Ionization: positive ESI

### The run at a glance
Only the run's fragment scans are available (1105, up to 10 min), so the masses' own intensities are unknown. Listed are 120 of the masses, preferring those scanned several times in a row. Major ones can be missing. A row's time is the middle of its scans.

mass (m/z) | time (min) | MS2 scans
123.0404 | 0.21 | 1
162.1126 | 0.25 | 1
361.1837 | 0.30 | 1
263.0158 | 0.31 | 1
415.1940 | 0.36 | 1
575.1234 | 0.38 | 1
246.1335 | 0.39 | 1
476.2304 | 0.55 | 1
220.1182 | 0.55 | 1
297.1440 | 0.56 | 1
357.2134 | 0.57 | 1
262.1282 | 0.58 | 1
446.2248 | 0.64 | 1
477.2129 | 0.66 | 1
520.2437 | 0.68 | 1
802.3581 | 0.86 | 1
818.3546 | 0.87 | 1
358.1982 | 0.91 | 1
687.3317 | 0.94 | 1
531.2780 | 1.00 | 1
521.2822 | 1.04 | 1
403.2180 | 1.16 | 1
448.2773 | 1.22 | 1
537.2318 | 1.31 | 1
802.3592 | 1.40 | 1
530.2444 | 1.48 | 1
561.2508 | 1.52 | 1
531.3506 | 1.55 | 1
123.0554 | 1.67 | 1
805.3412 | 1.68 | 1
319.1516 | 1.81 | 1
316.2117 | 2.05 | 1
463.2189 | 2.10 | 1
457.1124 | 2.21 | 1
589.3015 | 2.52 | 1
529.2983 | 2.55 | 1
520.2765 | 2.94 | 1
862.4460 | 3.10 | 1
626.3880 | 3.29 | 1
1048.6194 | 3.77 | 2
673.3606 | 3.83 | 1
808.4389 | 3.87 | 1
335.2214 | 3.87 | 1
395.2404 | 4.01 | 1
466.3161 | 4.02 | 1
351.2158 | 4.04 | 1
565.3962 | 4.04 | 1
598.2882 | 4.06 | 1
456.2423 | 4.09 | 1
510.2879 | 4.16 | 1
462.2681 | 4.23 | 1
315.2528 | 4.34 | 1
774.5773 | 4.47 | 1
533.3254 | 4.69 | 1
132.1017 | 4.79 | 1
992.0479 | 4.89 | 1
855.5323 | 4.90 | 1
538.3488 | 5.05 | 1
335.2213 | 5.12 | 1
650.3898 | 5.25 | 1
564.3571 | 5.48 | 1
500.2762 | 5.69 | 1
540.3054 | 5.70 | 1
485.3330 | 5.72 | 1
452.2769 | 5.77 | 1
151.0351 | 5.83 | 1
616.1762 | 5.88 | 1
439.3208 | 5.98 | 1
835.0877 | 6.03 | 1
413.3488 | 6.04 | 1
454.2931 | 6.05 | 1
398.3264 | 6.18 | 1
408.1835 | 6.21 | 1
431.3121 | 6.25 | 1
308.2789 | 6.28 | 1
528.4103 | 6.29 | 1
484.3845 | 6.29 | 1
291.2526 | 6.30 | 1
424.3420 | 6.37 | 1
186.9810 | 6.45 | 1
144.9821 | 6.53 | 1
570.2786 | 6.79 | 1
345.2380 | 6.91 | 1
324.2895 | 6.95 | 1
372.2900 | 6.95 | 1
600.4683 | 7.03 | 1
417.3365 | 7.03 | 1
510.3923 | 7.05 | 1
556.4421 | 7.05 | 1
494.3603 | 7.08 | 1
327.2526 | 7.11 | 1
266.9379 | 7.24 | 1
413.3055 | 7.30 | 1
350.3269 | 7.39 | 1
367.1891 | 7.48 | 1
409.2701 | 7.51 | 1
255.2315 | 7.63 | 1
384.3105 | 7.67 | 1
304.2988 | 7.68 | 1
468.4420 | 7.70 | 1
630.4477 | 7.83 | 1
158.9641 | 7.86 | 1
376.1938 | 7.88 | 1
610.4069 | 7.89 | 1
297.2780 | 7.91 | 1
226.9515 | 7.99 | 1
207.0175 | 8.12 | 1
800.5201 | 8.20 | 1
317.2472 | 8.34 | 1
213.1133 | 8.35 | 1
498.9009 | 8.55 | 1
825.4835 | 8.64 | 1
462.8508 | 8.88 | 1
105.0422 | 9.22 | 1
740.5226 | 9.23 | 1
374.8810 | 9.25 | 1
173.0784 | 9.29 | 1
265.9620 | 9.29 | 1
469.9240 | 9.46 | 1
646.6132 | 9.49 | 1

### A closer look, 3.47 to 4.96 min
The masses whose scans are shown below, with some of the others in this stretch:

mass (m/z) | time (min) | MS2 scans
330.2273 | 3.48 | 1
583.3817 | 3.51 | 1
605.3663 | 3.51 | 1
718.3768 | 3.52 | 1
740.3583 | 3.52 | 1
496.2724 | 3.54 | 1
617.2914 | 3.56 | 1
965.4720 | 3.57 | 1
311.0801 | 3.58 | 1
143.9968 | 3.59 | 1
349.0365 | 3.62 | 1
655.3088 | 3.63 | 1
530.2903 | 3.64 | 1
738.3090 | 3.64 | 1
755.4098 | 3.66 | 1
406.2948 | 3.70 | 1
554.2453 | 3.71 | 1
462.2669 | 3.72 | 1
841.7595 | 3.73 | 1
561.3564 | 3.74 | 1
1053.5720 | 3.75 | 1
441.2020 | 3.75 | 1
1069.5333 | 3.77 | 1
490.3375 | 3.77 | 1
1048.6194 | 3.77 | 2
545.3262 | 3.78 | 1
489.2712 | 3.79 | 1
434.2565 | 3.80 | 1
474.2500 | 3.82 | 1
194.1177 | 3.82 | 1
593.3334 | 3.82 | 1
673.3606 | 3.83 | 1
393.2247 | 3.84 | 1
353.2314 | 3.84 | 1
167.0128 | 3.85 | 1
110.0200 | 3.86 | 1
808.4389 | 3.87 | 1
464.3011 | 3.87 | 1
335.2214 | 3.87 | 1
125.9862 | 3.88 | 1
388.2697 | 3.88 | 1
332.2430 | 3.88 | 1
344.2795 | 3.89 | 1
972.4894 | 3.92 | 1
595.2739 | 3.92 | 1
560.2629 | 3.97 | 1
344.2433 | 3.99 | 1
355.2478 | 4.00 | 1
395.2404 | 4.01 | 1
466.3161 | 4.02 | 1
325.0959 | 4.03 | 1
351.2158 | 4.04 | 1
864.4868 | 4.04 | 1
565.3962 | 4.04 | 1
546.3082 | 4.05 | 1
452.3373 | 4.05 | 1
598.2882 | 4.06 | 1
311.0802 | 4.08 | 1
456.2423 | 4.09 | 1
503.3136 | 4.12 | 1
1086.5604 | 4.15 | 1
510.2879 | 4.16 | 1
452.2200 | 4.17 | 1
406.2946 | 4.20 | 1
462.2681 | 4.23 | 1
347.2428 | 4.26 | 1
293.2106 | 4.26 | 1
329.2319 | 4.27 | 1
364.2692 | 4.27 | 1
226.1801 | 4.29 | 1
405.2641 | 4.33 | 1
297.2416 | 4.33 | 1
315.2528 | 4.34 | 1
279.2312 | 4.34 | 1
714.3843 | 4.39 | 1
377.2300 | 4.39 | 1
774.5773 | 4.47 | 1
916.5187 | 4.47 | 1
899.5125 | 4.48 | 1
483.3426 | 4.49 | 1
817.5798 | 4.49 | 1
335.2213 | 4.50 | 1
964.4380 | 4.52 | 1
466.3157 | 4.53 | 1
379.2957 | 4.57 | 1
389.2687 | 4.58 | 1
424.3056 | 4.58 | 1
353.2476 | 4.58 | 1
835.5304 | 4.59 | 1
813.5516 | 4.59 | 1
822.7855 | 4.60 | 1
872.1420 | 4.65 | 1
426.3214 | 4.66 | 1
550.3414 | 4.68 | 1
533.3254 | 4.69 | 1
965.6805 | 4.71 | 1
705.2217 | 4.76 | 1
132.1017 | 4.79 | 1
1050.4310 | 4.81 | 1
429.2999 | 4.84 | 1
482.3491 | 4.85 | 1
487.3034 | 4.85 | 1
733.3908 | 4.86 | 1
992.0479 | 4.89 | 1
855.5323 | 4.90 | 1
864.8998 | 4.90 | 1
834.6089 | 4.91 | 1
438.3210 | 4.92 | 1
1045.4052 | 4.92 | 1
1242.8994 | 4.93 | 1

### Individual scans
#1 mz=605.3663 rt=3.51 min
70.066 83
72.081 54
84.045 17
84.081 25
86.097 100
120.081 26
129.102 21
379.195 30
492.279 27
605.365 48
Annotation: C28H50N6NaO7+; most likely C28H50N6O7 as [M+Na]+. No structure assigned. This ion alone may not settle the call. Confidence 0.85.

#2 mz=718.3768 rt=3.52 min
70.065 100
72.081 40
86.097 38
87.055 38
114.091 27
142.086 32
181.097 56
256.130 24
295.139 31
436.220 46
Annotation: Assigned product ions: 181.097 C9H13N2O2+, 72.081 C4H10N+, 70.065 C4H8N+. C34H52N7O10+; most likely C34H51N7O10 as [M+H]+. No structure assigned. Confidence 0.86.
Structure candidates for C34H51N7O10 [M+H]+, most likely first: CC(=O)NC(C(=O)NC(CC(N)=O)C(=O)N1CCCC1C(=O)NC(C(=O)NC(C(=O)NC(Cc1ccccc1)C(=O)O)C(C)C)C(C)O)C(C)C (in silico) 0.18; not listed 0.82

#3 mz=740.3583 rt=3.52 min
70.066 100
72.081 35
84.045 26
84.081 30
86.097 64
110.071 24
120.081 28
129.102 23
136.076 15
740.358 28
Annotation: Comes out with scan 2, and together they fit one molecule, C34H51N7O10, as [M+H]+ there and [M+Na]+ here. The ion is then C34H51N7NaO10+.

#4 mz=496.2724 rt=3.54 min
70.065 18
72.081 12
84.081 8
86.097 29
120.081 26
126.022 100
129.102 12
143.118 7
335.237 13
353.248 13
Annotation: Assigned product ions: 126.022 C2H8NO3S+, 120.081 C8H10N+, 86.097 C5H12N+. C26H42NO6S+; most likely C26H41NO6S as [M+H]+. No structure assigned. Confidence 0.85.

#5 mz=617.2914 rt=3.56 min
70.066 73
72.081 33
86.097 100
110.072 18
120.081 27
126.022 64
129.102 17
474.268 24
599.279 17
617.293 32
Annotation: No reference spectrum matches. No formula scored well. Low-mass fragments fit 129.102 C6H13N2O+, 120.081 C8H10N+, 86.097 C5H12N+, 72.081 C4H10N+, 70.066 C4H8N+. Commonly read as 120.081 (phenylalanine immonium), 86.097 (leucine or isoleucine immonium), 70.066 (proline immonium), though other structures fit.

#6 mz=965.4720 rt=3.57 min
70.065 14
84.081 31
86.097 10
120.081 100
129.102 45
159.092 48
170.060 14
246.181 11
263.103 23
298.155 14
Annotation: Peaks explained: 159.092 C10H11N2+, 129.102 C6H13N2O+, 120.081 C8H10N+, 84.081 C5H10N+. Tentative composition C46H65N10O13+. Confidence 0.67.

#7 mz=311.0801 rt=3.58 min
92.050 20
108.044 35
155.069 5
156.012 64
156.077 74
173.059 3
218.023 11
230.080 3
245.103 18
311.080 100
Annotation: Fragments: 156.077 C6H10N3O2+, 156.012 C6H6NO2S+, 108.044 C6H6NO+, 92.050 C6H6N+. Sulfadimethoxine, C12H14N4O4S, [M+H]+, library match (level 2). SMILES COc1cc(NS(=O)(=O)c2ccc(N)cc2)nc(OC)n1 Alternative with the same formula: Sulfadoxine (COc1ncnc(NS(=O)(=O)c2ccc(N)cc2)c1OC).

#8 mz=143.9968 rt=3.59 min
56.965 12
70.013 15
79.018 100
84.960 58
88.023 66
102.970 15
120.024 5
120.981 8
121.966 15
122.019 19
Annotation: Likely inorganic or metal-containing ion. A better scan would help confirm this. Confidence 0.78.

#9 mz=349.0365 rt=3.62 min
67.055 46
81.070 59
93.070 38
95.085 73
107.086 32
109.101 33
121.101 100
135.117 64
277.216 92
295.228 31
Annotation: Appears at about the same time as scan 7, and together they fit one molecule, C12H14N4O4S, as [M+H]+ there and [M+K]+ here. [M+K]+ of C12H14N4O4S; best candidate, uncertain: Sulfadimethoxine, COc1cc(NS(=O)(=O)c2ccc(N)cc2)nc(OC)n1. Confidence 0.69. Likely class: Benzene and substituted derivatives. This ion alone may not settle the call.

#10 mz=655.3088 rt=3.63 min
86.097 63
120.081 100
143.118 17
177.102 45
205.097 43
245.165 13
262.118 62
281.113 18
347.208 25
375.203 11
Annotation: Assigned ions: 281.113 C13H17N2O5+, 262.118 C13H16N3O3+, 205.097 C11H13N2O2+, 177.102 C10H13N2O+, 120.081 C8H10N+, 86.097 C5H12N+. Tentatively CC(C)CC(NC(=O)CNC(=O)C(Cc1ccccc1)NC(=O)CN)C(=O)NC(Cc1ccccc1)C(=O)NC(CC(=O)O)C(=O)O or a related isomer (C32H42N6O9, [M+H]+). Confidence 0.52.
Structure candidates for C32H42N6O9 [M+H]+, most likely first: CC(C)CC(NC(=O)CNC(=O)C(Cc1ccccc1)NC(=O)CN)C(=O)NC(Cc1ccccc1)C(=O)NC(CC(=O)O)C(=O)O 0.35; CCC(C)C(NC(=O)CNC(=O)C(Cc1ccccc1)NC(=O)CN)C(=O)NC(Cc1ccccc1)C(=O)NC(CC(=O)O)C(=O)O (in silico) 0.03; not listed 0.62

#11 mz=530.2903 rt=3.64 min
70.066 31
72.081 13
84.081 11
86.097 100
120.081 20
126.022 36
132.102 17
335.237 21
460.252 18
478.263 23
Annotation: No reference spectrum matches. No formula scored well. Low-mass fragments fit 132.102 C6H14NO2+, 120.081 C8H10N+, 86.097 C5H12N+, 72.081 C4H10N+, 70.066 C4H8N+. Commonly read as 120.081 (phenylalanine immonium), 86.097 (leucine or isoleucine immonium), 70.066 (proline immonium), though other structures fit.

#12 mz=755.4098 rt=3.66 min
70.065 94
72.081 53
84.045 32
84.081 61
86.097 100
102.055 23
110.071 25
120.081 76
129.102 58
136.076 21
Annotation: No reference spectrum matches. No formula scored well. Low-mass fragments fit 129.102 C6H13N2O+, 120.081 C8H10N+, 86.097 C5H12N+, 84.081 C5H10N+, 70.065 C4H8N+. Commonly read as 120.081 (phenylalanine immonium), 86.097 (leucine or isoleucine immonium), 84.081 (lysine or pipecolate immonium), though other structures fit.

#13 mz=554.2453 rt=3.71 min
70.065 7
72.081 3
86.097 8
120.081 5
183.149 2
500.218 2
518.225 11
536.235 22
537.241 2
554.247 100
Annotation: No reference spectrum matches. No formula scored well. Precursor loses H2O to 536.235, 2 H2O to 518.225. Low-mass fragments fit 120.081 C8H10N+, 86.097 C5H12N+, 72.081 C4H10N+, 70.065 C4H8N+. Commonly read as 120.081 (phenylalanine immonium), 86.097 (leucine or isoleucine immonium), 70.065 (proline immonium), though other structures fit.

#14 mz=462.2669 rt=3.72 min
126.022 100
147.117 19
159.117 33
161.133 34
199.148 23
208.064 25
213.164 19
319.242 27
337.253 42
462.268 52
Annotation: Assigned product ions: 337.253 C24H33O+, 161.133 C12H17+, 126.022 C2H8NO3S+. Tentative composition C26H40NO4S+. May be an in-source fragment. Confidence 0.64.

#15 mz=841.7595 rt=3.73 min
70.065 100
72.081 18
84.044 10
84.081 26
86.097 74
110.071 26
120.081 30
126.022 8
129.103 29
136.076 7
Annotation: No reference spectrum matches. No formula scored well. Low-mass fragments fit 129.103 C6H13N2O+, 120.081 C8H10N+, 86.097 C5H12N+, 84.081 C5H10N+, 70.065 C4H8N+. Commonly read as 120.081 (phenylalanine immonium), 86.097 (leucine or isoleucine immonium), 84.081 (lysine or pipecolate immonium), though other structures fit.

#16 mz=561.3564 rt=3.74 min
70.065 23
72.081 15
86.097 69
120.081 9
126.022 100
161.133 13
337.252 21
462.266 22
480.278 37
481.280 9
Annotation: Fragments: 480.278 C26H42NO5S+, 126.022 C2H8NO3S+, 86.097 C5H12N+, 70.065 C4H8N+. Tentative composition C28H53N2O7S+. Confidence 0.68.
Structure candidates for C28H49NO7S [M+NH4]+, most likely first: CCC1C(O)C2C3CCC(C(C)CCC(=O)NCCS(=O)(=O)O)C3(C)CC(O)C2C2(C)CCC(O)CC12 0.10; COC1(OC)CCC2(C)C(CC(O)C3C2CCC2(C)C(C(C)CCC(=O)NCCS(=O)(=O)O)CCC32)C1 (in silico) 0.06; not listed 0.84

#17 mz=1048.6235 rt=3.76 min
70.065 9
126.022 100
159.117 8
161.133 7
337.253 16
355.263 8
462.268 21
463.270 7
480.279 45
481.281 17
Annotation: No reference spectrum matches. No formula scored well. Low-mass fragments fit 161.133 C12H17+, 159.117 C12H15+, 70.065 C4H8N+.

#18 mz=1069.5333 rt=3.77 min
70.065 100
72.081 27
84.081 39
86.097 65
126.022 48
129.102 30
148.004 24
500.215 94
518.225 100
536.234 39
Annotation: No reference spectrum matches. No formula scored well. Low-mass fragments fit 129.102 C6H13N2O+, 86.097 C5H12N+, 84.081 C5H10N+, 72.081 C4H10N+, 70.065 C4H8N+. Commonly read as 86.097 (leucine or isoleucine immonium), 84.081 (lysine or pipecolate immonium), 70.065 (proline immonium), though other structures fit.

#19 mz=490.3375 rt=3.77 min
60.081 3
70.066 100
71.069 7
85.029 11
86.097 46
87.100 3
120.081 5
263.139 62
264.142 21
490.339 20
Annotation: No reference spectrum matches. No formula scored well. Low-mass fragments fit 86.097 C5H12N+, 85.029 C4H5O2+, 70.066 C4H8N+. Commonly read as 86.097 (leucine or isoleucine immonium), 70.066 (proline immonium), though other structures fit.

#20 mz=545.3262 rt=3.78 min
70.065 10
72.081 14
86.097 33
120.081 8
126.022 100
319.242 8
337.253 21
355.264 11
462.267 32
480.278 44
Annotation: C27H49N2O7S+; most likely C27H48N2O7S as [M+H]+. No structure assigned. A better scan would help confirm this. Confidence 0.71.
Structure candidates for C27H48N2O7S [M+H]+, most likely first: CC(CCC(=O)NCCCN)C1CCC2C3C(O)CC4CC(OS(=O)(=O)O)CCC4(C)C3CC(O)C12C (in silico) 0.12; CC(CCC(=O)NCCCN)C1CCC2C3C(OS(=O)(=O)O)CC4CC(O)CCC4(C)C3CC(O)C12C (in silico) 0.03; not listed 0.85

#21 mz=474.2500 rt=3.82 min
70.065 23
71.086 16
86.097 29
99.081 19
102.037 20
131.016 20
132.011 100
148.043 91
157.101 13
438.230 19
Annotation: C23H40NO7S+; most likely C23H39NO7S as [M+H]+. No structure assigned. Confidence 0.83.

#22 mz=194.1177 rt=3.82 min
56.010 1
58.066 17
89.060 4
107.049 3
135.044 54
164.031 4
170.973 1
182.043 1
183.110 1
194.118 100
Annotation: Assigned ions: 135.044 C8H7O2+, 107.049 C7H7O+, 58.066 C3H8N+. [M]+ of C11H16NO2; best candidate, uncertain: (4-carboxyphenyl)methyl-trimethylazanium, C[N+](C)(C)Cc1ccc(C(=O)O)cc1. Confidence 0.57.
Structure candidates for C11H16NO2 [M]+, most likely first: (4-carboxyphenyl)methyl-trimethylazanium, C[N+](C)(C)Cc1ccc(C(=O)O)cc1 0.57; (3-carboxyphenyl)methyl-trimethylazanium, C[N+](C)(C)Cc1cccc(C(=O)O)c1 0.06; not listed 0.37

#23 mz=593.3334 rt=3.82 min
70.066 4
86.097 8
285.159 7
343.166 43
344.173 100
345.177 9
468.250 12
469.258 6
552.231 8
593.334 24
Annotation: Assigned product ions: 468.250 C26H34N3O5+, 343.166 C19H23N2O4+. C33H45N4O6+; most likely C33H44N4O6 as [M+H]+. No structure assigned. Confidence 0.74. Likely class: Tetrapyrroles and derivatives.
Structure candidates for C33H44N4O6 [M+H]+, most likely first: CCC1=C(C)C(Cc2[nH]c(C=C3N=C(CC4NC(=O)C(C)C4CC)C(C)=C3CCC(=O)O)c(CCC(=O)O)c2C)NC1=O (in silico) 0.16; not listed 0.84

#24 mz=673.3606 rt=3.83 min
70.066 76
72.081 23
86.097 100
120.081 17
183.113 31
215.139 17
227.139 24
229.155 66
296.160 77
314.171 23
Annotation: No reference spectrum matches. No formula scored well. Low-mass fragments fit 120.081 C8H10N+, 86.097 C5H12N+, 72.081 C4H10N+, 70.066 C4H8N+. Commonly read as 120.081 (phenylalanine immonium), 86.097 (leucine or isoleucine immonium), 70.066 (proline immonium), though other structures fit.

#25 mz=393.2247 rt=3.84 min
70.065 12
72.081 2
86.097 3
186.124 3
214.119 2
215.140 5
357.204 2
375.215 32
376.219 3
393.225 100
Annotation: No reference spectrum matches. No formula scored well. Precursor loses H2O to 375.215. Low-mass fragments fit 86.097 C5H12N+, 72.081 C4H10N+, 70.065 C4H8N+. Commonly read as 70.065 (proline immonium), though other structures fit.

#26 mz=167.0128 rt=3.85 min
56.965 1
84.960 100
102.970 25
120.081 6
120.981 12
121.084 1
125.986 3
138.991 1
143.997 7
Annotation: Likely inorganic or metal-containing ion. Confidence 0.80.

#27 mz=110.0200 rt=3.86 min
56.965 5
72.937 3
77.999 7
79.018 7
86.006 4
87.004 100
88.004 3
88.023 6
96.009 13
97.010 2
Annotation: Likely inorganic or metal-containing ion. A better scan would help confirm this. Confidence 0.90.

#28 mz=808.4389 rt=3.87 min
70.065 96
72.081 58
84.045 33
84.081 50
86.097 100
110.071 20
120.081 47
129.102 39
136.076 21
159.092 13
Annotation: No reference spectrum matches. No formula scored well. Low-mass fragments fit 120.081 C8H10N+, 86.097 C5H12N+, 84.081 C5H10N+, 72.081 C4H10N+, 70.065 C4H8N+. Commonly read as 120.081 (phenylalanine immonium), 86.097 (leucine or isoleucine immonium), 84.081 (lysine or pipecolate immonium), though other structures fit.

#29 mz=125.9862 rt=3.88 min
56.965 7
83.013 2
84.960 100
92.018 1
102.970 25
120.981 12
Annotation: Reads as calcium adduct ion (CaC3H4NO2+). Confidence 0.65.

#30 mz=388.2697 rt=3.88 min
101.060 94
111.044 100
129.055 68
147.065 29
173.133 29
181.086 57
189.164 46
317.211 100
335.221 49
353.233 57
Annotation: Assigned ions: 317.211 C20H29O3+, 111.044 C6H7O2+. [M+NH4]+ of C20H34O6; best candidate, uncertain: 6-keto-PGF1a, CCCCCC(O)C=CC1C(O)CC(O)C1CC(=O)CCCCC(=O)O. Confidence 0.60.
Structure candidates for C20H34O6 [M+NH4]+, most likely first: 6-keto-PGF1a, CCCCCC(O)C=CC1C(O)CC(O)C1CC(=O)CCCCC(=O)O 0.60; CCCCCC(O)C=CC1C(O)CC2OC(C(O)CCCC(=O)O)CC21 0.05; CCCCCC=CCC(O)C=CC(O)C1CC(O)C(CCCC(=O)O)O1 0.04; not listed 0.31

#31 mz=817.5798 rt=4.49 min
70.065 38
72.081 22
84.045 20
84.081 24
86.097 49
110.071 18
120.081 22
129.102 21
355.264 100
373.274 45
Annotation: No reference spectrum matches. No formula scored well. Low-mass fragments fit 120.081 C8H10N+, 86.097 C5H12N+, 84.081 C5H10N+, 72.081 C4H10N+, 70.065 C4H8N+. Commonly read as 120.081 (phenylalanine immonium), 86.097 (leucine or isoleucine immonium), 84.081 (lysine or pipecolate immonium), though other structures fit.

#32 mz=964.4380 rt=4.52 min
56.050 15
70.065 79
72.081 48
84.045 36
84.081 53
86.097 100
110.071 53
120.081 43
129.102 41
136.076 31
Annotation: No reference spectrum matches. No formula scored well. Low-mass fragments fit 110.071 C5H8N3+, 86.097 C5H12N+, 84.081 C5H10N+, 72.081 C4H10N+, 70.065 C4H8N+. Commonly read as 110.071 (histidine immonium), 86.097 (leucine or isoleucine immonium), 84.081 (lysine or pipecolate immonium), though other structures fit.

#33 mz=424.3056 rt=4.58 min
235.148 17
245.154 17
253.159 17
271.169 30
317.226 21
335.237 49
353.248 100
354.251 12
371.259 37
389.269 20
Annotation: Fragments: 353.248 C24H33O2+, 335.237 C24H31O+. [M+NH4]+ of C24H38O5; best candidate, uncertain: 7-Ketodeoxycholic acid, CC(CCC(=O)O)C1CCC2C3C(=O)CC4CC(O)CCC4(C)C3CC(O)C12C. Confidence 0.67.
Structure candidates for C24H38O5 [M+NH4]+, most likely first: 7-Ketodeoxycholic acid, CC(CCC(=O)O)C1CCC2C3C(=O)CC4CC(O)CCC4(C)C3CC(O)C12C 0.67; not listed 0.33

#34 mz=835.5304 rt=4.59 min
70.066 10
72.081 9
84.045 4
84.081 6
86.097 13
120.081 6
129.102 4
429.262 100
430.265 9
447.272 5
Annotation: Elutes with scan 33, and together they fit one molecule, C24H38O5, as [M+NH4]+ there and [2M+Na]+ here. Going by this scan only: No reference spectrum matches. No formula scored well. Low-mass fragments fit 120.081 C8H10N+, 86.097 C5H12N+, 84.081 C5H10N+, 72.081 C4H10N+, 70.066 C4H8N+.

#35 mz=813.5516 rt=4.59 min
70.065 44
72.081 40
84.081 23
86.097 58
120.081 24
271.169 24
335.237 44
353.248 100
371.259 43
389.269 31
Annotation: Elutes with scan 33, and the two masses fit one molecule, C24H38O5, as [M+NH4]+ there and [2M+H]+ here. Without that clue: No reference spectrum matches. No formula scored well. Low-mass fragments fit 120.081 C8H10N+, 86.097 C5H12N+, 84.081 C5H10N+, 72.081 C4H10N+, 70.065 C4H8N+. Commonly read as 120.081 (phenylalanine immonium), 86.097 (leucine or isoleucine immonium), 84.081 (lysine or pipecolate immonium), though other structures fit.

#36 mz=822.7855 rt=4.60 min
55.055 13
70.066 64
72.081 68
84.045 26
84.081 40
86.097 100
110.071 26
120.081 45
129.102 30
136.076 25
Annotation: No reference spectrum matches. No formula scored well. Low-mass fragments fit 120.081 C8H10N+, 86.097 C5H12N+, 84.081 C5H10N+, 72.081 C4H10N+, 70.066 C4H8N+. Commonly read as 120.081 (phenylalanine immonium), 86.097 (leucine or isoleucine immonium), 84.081 (lysine or pipecolate immonium), though other structures fit.

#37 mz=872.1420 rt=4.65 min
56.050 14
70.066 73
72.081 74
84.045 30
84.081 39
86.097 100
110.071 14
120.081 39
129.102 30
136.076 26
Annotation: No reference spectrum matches. No formula scored well. Low-mass fragments fit 120.081 C8H10N+, 86.097 C5H12N+, 84.081 C5H10N+, 72.081 C4H10N+, 70.066 C4H8N+. Commonly read as 120.081 (phenylalanine immonium), 86.097 (leucine or isoleucine immonium), 84.081 (lysine or pipecolate immonium), though other structures fit.

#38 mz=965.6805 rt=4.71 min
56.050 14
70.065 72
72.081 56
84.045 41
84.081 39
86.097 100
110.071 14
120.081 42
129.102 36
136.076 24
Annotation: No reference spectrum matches. No formula scored well. Low-mass fragments fit 120.081 C8H10N+, 86.097 C5H12N+, 84.045 C4H6NO+, 72.081 C4H10N+, 70.065 C4H8N+. Commonly read as 120.081 (phenylalanine immonium), 86.097 (leucine or isoleucine immonium), 84.045 (glutamate or glutamine fragment), though other structures fit.

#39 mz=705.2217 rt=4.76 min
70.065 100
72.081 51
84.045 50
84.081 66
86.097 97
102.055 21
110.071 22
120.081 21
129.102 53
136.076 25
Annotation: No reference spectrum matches. No formula scored well. Low-mass fragments fit 129.102 C6H13N2O+, 86.097 C5H12N+, 84.081 C5H10N+, 72.081 C4H10N+, 70.065 C4H8N+. Commonly read as 86.097 (leucine or isoleucine immonium), 84.081 (lysine or pipecolate immonium), 70.065 (proline immonium), though other structures fit.

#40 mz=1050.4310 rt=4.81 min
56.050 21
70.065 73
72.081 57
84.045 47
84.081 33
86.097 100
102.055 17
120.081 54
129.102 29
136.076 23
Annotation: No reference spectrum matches. No formula scored well. Low-mass fragments fit 120.081 C8H10N+, 86.097 C5H12N+, 84.045 C4H6NO+, 72.081 C4H10N+, 70.065 C4H8N+. Commonly read as 120.081 (phenylalanine immonium), 86.097 (leucine or isoleucine immonium), 84.045 (glutamate or glutamine fragment), though other structures fit.

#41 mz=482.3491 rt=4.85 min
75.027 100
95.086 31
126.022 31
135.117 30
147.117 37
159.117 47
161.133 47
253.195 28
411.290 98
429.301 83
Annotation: Peaks explained: 429.301 C27H41O4+, 411.290 C27H39O3+. C27H48NO6+; most likely C27H44O6 as [M+NH4]+. No structure assigned. Confidence 0.89.

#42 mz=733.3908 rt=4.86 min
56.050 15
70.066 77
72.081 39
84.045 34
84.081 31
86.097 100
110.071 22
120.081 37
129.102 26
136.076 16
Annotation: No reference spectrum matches. Tentative formulas, best first: C38H57N2O12+ 0.14. Low-mass fragments fit 120.081 C8H10N+, 86.097 C5H12N+, 84.045 C4H6NO+, 72.081 C4H10N+, 70.066 C4H8N+. Commonly read as 120.081 (phenylalanine immonium), 86.097 (leucine or isoleucine immonium), 84.045 (glutamate or glutamine fragment), though other structures fit.

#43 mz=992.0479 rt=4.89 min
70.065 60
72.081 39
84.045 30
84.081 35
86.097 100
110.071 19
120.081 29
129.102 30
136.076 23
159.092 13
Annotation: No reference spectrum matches. No formula scored well. Low-mass fragments fit 86.097 C5H12N+, 84.081 C5H10N+, 84.045 C4H6NO+, 72.081 C4H10N+, 70.065 C4H8N+. Commonly read as 86.097 (leucine or isoleucine immonium), 84.081 (lysine or pipecolate immonium), 84.045 (glutamate or glutamine fragment), though other structures fit.

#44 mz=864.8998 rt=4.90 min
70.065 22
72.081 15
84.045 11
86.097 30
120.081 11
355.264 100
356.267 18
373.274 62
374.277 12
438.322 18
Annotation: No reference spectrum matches. No formula scored well. Low-mass fragments fit 120.081 C8H10N+, 86.097 C5H12N+, 84.045 C4H6NO+, 72.081 C4H10N+, 70.065 C4H8N+. Commonly read as 86.097 (leucine or isoleucine immonium), 70.065 (proline immonium), though other structures fit.

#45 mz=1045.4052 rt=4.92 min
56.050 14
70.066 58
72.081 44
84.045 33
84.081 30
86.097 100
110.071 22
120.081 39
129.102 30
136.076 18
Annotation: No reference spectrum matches. No formula scored well. Low-mass fragments fit 120.081 C8H10N+, 86.097 C5H12N+, 84.045 C4H6NO+, 72.081 C4H10N+, 70.066 C4H8N+. Commonly read as 120.081 (phenylalanine immonium), 86.097 (leucine or isoleucine immonium), 84.045 (glutamate or glutamine fragment), though other structures fit.

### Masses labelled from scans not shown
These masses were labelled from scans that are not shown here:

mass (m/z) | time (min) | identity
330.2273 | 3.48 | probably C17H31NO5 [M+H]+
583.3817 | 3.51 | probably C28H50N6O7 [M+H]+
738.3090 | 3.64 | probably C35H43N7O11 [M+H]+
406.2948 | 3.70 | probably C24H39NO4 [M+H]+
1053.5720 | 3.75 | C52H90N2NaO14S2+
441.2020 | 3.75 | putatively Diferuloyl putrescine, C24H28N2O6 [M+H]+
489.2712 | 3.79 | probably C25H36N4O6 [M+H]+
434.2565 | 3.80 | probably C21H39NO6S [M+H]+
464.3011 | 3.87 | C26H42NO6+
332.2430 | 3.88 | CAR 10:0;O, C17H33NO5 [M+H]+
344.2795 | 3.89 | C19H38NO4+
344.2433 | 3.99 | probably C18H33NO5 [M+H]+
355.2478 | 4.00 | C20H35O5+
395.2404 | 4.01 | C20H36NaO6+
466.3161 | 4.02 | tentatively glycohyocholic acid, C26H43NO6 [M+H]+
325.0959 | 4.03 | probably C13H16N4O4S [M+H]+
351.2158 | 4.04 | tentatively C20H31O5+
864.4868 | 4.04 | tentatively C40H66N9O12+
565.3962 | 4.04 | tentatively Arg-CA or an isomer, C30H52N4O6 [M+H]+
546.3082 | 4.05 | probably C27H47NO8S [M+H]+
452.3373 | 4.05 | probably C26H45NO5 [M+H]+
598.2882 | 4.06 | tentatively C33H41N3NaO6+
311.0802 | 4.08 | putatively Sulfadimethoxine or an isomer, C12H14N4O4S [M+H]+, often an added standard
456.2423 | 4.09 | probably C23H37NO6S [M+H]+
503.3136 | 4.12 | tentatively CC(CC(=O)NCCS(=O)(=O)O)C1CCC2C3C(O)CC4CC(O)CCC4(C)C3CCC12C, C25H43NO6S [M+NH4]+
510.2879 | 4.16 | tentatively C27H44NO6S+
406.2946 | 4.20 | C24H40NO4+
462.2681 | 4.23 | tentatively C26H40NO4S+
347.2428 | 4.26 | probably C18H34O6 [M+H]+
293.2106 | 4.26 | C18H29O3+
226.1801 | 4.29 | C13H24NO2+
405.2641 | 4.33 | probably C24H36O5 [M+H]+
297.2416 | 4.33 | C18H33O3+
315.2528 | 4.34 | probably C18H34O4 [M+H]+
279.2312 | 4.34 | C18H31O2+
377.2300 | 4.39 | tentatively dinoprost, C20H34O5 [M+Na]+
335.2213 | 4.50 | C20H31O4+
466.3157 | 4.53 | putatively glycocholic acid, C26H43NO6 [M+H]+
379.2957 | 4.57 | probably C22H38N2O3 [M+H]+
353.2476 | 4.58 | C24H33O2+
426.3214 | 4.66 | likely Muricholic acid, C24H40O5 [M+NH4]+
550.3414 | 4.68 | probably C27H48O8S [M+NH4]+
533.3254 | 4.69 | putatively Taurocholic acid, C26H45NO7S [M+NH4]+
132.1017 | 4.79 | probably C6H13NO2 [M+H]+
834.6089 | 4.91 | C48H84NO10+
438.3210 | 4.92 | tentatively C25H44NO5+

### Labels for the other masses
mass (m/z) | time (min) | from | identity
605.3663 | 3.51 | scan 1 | probably C28H50N6O7 [M+Na]+
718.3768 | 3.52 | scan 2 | probably C34H51N7O10 [M+H]+
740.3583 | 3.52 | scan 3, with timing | probably [M+Na]+ of the molecule that gives 718.3768 (C34H51N7O10)
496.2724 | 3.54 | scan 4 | probably C26H41NO6S [M+H]+
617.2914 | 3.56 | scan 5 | unknown
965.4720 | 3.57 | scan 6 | tentatively C46H65N10O13+
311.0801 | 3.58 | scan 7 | putatively Sulfadimethoxine or an isomer, C12H14N4O4S [M+H]+, often an added standard
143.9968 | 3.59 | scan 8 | probably an inorganic or metal-containing ion
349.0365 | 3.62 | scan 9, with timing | probably [M+K]+ of the molecule that gives 311.0801 (putatively Sulfadimethoxine or an isomer), often an added standard
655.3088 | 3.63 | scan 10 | tentatively CC(C)CC(NC(=O)CNC(=O)C(Cc1ccccc1)NC(=O)CN)C(=O)NC(Cc1ccccc1)C(=O)NC(CC(=O)O)C(=O)O or an isomer, C32H42N6O9 [M+H]+
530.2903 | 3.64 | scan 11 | unknown
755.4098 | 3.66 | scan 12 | unknown
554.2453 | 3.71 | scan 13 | unknown
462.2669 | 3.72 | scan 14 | tentatively C26H40NO4S+
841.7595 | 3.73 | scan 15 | unknown
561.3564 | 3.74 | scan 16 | tentatively C28H53N2O7S+
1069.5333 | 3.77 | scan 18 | unknown
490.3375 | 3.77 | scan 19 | unknown
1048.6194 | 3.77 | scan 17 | unknown
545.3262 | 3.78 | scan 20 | probably C27H48N2O7S [M+H]+
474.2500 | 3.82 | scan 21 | probably C23H39NO7S [M+H]+
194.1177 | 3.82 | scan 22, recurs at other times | tentatively (4-carboxyphenyl)methyl-trimethylazanium, C11H16NO2 [M]+, usually a lab contaminant (perhaps background, or a peak's tail)
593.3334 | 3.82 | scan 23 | probably C33H44N4O6 [M+H]+
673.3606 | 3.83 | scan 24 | unknown
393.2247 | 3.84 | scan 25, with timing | probably [M+Na]+ of the molecule that gives 388.2697 (tentatively 6-keto-PGF1a)
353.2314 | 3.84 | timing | probably [M+H-H2O]+ of the molecule that gives 388.2697 (tentatively 6-keto-PGF1a)
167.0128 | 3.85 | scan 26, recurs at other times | probably an inorganic or metal-containing ion (perhaps background, or a peak's tail)
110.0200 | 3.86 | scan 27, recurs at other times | probably an inorganic or metal-containing ion (perhaps background, or a peak's tail)
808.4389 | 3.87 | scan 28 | unknown
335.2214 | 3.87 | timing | probably [M+H-2H2O]+ of the molecule that gives 388.2697 (tentatively 6-keto-PGF1a)
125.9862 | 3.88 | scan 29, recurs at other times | probably a calcium adduct ion (perhaps background, or a peak's tail)
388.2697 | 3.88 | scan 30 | tentatively 6-keto-PGF1a, C20H34O6 [M+NH4]+
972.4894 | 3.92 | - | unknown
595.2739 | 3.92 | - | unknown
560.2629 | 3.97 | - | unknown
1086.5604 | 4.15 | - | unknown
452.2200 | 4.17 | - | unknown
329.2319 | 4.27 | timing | probably [M+H-H2O]+ of the molecule that gives 347.2428 (C18H34O6)
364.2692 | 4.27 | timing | probably [M+NH4]+ of the molecule that gives 347.2428 (C18H34O6)
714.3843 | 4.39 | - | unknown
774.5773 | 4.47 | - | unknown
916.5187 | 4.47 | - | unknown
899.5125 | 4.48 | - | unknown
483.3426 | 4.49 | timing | probably [M+NH4]+ of the molecule that gives 466.3157 (putatively glycocholic acid)
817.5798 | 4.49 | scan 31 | unknown
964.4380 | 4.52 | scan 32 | unknown
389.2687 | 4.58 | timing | probably [M+H-H2O]+ of the molecule that gives 424.3056 (tentatively 7-Ketodeoxycholic acid)
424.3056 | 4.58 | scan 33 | tentatively 7-Ketodeoxycholic acid, C24H38O5 [M+NH4]+
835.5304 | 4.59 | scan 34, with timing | probably [2M+Na]+ of the molecule that gives 424.3056 (tentatively 7-Ketodeoxycholic acid)
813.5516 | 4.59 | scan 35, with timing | probably [2M+H]+ of the molecule that gives 424.3056 (tentatively 7-Ketodeoxycholic acid)
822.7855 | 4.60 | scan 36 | unknown
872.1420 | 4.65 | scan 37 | unknown
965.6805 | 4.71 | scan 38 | unknown
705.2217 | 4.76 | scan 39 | unknown
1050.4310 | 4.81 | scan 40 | unknown
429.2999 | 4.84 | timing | probably [M+H-2H2O]+ of the molecule that gives 482.3491 (C27H44O6)
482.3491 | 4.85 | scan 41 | probably C27H44O6 [M+NH4]+
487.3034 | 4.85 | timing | probably [M+Na]+ of the molecule that gives 482.3491 (C27H44O6)
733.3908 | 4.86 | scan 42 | unknown
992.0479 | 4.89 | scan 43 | unknown
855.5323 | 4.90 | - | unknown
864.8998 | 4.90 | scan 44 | unknown
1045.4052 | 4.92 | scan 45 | unknown
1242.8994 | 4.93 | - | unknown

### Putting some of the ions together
- At 3.52 min, 2 masses probably come from one molecule, C34H51N7O10: 718.3768 [M+H]+ and 740.3583 [M+Na]+.
- At 3.58 min, 2 masses probably come from one molecule, putatively Sulfadimethoxine or an isomer (C12H14N4O4S), often an added standard: 311.0801 [M+H]+ and 349.0365 [M+K]+.
- At 3.88 min, 4 masses probably come from one molecule, tentatively 6-keto-PGF1a (C20H34O6): 388.2697 [M+NH4]+, 393.2247 [M+Na]+, 353.2314 [M+H-H2O]+ and 335.2214 [M+H-2H2O]+.
- At 4.26 min, 3 masses probably come from one molecule, C18H34O6: 347.2428 [M+H]+, 364.2692 [M+NH4]+ and 329.2319 [M+H-H2O]+.
- At 4.53 min, 2 masses probably come from one molecule, putatively glycocholic acid (C26H43NO6): 466.3157 [M+H]+ and 483.3426 [M+NH4]+.
- At 4.58 min, 4 masses probably come from one molecule, tentatively 7-Ketodeoxycholic acid (C24H38O5): 424.3056 [M+NH4]+, 389.2687 [M+H-H2O]+, 813.5516 [2M+H]+ and 835.5304 [2M+Na]+.
- At 4.85 min, 3 masses probably come from one molecule, C27H44O6: 482.3491 [M+NH4]+, 487.3034 [M+Na]+ and 429.2999 [M+H-2H2O]+.